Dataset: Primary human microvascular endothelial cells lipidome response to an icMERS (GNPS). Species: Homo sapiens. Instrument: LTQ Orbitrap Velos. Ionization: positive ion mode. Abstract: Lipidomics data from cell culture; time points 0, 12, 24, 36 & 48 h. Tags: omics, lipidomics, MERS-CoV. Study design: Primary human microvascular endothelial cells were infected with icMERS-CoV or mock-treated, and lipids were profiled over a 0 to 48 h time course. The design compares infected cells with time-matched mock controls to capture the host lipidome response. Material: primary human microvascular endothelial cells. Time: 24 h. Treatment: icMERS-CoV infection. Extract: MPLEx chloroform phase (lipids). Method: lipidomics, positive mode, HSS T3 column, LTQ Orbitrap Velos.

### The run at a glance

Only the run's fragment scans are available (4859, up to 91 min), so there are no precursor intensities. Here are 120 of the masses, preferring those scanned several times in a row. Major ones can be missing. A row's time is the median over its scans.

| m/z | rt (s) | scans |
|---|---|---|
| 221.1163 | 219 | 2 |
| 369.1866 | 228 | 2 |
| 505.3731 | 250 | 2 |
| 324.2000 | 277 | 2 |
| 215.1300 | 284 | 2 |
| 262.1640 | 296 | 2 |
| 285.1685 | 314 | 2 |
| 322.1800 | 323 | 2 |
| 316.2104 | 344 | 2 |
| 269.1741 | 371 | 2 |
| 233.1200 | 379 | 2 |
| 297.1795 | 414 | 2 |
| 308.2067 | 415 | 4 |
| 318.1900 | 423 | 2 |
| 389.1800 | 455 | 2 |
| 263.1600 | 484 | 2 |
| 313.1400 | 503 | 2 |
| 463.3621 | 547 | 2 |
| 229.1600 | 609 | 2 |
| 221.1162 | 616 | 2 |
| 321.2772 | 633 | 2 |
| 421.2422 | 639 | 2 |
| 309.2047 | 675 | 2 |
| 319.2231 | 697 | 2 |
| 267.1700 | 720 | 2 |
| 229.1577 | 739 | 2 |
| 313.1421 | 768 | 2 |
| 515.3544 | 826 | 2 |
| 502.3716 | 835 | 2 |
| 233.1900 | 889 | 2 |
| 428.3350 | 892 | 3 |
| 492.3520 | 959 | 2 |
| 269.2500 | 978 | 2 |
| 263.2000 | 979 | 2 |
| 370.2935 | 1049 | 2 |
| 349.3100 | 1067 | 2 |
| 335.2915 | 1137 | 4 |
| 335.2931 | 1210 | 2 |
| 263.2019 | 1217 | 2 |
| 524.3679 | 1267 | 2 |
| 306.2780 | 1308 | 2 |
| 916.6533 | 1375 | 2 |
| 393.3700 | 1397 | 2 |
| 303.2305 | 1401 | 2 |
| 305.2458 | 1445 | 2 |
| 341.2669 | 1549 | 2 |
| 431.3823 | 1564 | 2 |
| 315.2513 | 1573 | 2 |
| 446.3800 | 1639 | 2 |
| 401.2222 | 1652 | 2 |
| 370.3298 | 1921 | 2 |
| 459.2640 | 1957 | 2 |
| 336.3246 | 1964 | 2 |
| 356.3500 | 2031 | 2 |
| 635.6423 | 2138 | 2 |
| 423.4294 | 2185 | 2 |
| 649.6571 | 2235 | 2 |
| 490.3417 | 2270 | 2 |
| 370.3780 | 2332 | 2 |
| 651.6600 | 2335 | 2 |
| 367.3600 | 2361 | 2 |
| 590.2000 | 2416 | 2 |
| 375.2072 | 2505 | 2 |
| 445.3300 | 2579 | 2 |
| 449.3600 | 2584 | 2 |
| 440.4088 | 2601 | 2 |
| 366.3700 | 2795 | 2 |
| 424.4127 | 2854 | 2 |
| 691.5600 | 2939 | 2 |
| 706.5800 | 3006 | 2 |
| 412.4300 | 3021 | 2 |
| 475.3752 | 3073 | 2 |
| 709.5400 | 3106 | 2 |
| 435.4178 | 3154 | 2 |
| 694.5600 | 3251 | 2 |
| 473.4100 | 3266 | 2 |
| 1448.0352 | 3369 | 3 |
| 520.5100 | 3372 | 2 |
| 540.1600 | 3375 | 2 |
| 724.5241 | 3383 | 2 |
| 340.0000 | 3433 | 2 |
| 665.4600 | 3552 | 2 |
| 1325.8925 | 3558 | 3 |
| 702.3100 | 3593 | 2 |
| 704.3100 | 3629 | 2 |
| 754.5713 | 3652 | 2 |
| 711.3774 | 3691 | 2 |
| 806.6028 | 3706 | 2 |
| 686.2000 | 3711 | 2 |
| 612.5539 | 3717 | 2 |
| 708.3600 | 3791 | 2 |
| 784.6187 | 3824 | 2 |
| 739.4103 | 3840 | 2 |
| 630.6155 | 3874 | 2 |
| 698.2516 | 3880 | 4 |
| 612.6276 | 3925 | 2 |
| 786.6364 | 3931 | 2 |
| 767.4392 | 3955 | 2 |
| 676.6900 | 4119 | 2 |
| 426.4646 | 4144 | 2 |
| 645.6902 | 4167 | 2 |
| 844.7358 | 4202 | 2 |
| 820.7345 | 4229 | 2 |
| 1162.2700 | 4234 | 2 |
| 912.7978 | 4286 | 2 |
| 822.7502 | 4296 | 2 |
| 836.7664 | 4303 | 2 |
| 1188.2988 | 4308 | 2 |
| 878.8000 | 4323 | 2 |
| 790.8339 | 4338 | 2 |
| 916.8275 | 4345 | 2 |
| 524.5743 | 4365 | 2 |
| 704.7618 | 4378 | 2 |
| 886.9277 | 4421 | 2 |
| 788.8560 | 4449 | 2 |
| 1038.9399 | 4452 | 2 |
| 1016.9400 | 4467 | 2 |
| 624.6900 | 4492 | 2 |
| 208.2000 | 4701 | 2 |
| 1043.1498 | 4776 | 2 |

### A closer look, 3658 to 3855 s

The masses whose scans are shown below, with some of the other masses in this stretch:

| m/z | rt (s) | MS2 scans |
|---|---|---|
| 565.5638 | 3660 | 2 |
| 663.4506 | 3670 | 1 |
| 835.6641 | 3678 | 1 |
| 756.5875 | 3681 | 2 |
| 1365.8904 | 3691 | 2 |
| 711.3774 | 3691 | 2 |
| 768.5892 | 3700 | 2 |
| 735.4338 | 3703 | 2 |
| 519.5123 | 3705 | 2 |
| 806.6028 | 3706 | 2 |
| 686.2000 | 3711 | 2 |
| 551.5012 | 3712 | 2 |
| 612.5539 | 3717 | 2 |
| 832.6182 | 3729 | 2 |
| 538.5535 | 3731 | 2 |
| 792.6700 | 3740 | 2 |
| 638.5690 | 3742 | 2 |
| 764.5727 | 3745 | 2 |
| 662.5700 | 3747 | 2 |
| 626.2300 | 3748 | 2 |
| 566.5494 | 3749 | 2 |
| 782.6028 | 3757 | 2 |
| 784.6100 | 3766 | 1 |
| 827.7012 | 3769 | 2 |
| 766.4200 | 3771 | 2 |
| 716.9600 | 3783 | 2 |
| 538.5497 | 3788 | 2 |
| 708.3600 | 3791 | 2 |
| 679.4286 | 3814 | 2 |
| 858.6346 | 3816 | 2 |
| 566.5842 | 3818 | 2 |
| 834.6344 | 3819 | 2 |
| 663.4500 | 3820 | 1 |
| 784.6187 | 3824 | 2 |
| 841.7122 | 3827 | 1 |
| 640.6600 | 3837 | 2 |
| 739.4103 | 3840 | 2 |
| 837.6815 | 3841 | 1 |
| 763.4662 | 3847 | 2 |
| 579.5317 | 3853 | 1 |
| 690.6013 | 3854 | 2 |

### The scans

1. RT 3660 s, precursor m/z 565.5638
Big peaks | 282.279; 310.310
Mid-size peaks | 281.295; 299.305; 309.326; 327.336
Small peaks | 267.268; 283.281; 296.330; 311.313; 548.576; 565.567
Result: Formula: undetermined. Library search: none.

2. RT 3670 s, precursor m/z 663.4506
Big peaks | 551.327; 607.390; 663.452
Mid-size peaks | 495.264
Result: Formula: undetermined. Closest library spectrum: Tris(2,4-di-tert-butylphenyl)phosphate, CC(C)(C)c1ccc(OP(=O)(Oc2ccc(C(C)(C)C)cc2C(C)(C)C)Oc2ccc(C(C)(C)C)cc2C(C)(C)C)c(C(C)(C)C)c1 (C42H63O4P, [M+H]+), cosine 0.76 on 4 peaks; too weak to name it.

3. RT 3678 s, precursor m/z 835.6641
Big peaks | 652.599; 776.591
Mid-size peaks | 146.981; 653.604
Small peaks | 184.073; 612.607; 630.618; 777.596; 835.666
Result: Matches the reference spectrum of SM 42:2;O2: C47H93N2O6P, ion [M+Na]+. (sphingomyelin).
Peak formulas, by exact mass:
612.607: C42H78NO+
776.591: C44H84NNaO6P+
835.666: precursor

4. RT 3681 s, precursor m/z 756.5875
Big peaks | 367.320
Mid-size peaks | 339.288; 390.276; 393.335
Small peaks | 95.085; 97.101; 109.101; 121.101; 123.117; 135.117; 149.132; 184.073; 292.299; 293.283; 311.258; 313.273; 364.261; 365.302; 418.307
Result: C43H82NO7P, [M+H]+: PE O-38:3 or an isomer (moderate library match).
Peak formulas, by exact mass:
95.085: C7H11+
97.101: C7H13+
123.117: C9H15+
292.299: C20H38N+
293.283: C20H37O+
311.258: C19H35O3+
339.288: C21H39O3+
367.320: C23H43O3+
390.276: C20H41NO4P+
393.335: C25H45O3+

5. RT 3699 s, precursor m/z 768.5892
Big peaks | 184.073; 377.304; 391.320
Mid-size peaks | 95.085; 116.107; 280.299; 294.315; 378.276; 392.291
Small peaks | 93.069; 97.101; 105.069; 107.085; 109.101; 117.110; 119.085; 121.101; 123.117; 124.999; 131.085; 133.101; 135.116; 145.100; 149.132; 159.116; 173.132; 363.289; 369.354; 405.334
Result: Lipid: PC O-36:4 (C44H82NO7P, [M+H]+).
Peak formulas, by exact mass:
93.069: C7H9+
95.085: C7H11+
107.085: C8H11+
109.101: C8H13+
116.107: C6H14NO+
121.101: C9H13+
123.117: C9H15+
135.116: C10H15+
184.073: C5H15NO4P+
280.299: C19H38N+
294.315: C20H40N+
363.289: C23H39O3+
377.304: C24H41O3+
391.320: C25H43O3+
392.291: C20H43NO4P+

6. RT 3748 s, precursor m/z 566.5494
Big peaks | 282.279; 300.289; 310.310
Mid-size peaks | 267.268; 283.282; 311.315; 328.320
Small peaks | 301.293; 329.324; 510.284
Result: Formula: undetermined. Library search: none.

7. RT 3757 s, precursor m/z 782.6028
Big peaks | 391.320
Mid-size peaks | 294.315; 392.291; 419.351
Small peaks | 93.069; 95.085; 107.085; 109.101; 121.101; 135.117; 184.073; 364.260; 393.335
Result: [M+H]+ of C45H84NO7P. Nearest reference: PE O-40:4; the fit is partial.
Peak formulas, by exact mass:
93.069: C7H9+
95.085: C7H11+
107.085: C8H11+
109.101: C8H13+
121.101: C9H13+
135.117: C10H15+
294.315: C20H40N+
391.320: C25H43O3+
392.291: C20H43NO4P+

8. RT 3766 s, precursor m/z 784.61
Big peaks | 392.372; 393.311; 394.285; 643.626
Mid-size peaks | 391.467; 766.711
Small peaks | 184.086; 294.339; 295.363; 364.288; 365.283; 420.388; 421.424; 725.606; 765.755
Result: Ion formula probably C45H85NO7P+. What was isolated is the M+2 isotope of that ion. Confidence 0.50.

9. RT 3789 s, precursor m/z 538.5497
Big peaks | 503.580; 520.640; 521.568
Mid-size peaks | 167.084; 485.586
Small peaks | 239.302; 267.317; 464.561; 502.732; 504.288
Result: Reads as inorganic or metal-containing ion. A better scan would help confirm this. Confidence 0.77.

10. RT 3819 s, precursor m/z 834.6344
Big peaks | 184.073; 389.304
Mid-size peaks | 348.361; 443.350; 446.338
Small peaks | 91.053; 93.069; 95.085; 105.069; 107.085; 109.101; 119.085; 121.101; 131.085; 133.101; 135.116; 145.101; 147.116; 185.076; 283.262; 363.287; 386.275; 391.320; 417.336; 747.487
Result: Small ions: 121.101 C9H13+, 95.085 C7H11+, 93.069 C7H9+. Formula: undetermined. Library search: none.

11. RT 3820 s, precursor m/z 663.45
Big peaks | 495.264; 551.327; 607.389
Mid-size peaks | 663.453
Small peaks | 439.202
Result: Formula: undetermined. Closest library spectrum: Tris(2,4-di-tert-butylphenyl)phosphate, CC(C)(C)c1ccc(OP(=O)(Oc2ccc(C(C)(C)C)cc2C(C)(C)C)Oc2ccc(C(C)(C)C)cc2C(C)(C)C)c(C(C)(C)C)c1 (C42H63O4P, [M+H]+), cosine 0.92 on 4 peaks; too weak to name it.

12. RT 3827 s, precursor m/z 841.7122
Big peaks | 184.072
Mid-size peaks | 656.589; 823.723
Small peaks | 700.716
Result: SM 44:2;O2, C49H97N2O6P, [M+H]+; sphingomyelin by its class-specific fragments.

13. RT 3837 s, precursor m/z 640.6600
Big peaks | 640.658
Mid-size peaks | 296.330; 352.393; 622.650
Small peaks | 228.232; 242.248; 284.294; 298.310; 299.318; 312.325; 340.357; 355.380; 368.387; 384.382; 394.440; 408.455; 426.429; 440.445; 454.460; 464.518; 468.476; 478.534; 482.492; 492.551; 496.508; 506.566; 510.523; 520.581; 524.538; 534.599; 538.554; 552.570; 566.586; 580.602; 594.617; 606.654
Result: Formula: undetermined. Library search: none.

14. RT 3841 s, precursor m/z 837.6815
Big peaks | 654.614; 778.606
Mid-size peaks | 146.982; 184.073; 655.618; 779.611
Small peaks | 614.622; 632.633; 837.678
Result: C47H95N2O6P, [M+Na]+: SM 42:1;O2 or an isomer (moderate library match). Belongs to sphingomyelin.
Peak formulas, by exact mass:
778.606: C44H86NNaO6P+
837.678: precursor

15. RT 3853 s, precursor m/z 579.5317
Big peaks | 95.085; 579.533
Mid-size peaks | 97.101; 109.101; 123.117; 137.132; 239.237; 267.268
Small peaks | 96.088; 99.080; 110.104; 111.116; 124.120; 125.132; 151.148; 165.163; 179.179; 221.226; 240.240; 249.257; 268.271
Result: Small ions: 165.163 C12H21+, 151.148 C11H19+, 137.132 C10H17+, 125.132 C9H17+, 123.117 C9H15+, 111.116 C8H15+, 109.101 C8H13+, 97.101 C7H13+, 95.085 C7H11+. Formula: undetermined. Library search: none.

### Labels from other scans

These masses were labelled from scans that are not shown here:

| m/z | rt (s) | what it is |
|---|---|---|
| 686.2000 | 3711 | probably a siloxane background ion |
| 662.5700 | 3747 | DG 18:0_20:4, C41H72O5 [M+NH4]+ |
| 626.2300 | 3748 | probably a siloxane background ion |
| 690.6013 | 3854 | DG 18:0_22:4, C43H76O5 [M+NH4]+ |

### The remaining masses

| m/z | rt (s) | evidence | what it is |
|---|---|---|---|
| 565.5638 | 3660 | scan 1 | unlabelled |
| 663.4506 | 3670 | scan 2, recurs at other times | unlabelled (perhaps background, or a peak's tail) |
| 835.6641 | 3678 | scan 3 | putatively SM 42:2;O2, C47H93N2O6P [M+Na]+ |
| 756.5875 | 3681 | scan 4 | tentatively PE O-38:3 or an isomer, C43H82NO7P [M+H]+ |
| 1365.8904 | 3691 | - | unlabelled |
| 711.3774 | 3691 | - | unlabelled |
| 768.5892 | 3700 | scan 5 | PC O-36:4, C44H82NO7P [M+H]+ |
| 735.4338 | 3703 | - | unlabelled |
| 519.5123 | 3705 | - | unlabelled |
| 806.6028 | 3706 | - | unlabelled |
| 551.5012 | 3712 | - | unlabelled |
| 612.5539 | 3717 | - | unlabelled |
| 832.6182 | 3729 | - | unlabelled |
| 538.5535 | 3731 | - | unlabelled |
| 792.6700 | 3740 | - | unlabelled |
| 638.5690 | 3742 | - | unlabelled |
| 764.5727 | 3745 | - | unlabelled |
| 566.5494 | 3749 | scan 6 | unlabelled |
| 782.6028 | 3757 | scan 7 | tentatively PE O-40:4 or an isomer, C45H84NO7P [M+H]+ |
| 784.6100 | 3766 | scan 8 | perhaps an isotope peak of C45H85NO7P+ |
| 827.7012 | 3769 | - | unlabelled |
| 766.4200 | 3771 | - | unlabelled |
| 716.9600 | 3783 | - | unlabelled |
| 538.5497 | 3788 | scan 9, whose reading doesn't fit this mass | unlabelled |
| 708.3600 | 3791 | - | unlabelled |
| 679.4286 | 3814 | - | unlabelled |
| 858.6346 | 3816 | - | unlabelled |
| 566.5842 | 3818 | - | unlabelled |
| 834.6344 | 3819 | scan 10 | unlabelled |
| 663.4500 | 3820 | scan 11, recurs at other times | unlabelled (perhaps background, or a peak's tail) |
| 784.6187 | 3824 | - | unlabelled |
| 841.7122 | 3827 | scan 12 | SM 44:2;O2, C49H97N2O6P [M+H]+ |
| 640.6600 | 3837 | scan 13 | unlabelled |
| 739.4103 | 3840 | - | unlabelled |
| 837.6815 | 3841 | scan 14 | tentatively SM 42:1;O2 or an isomer, C47H95N2O6P [M+Na]+ |
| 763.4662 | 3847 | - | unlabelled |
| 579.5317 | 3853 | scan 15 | unlabelled |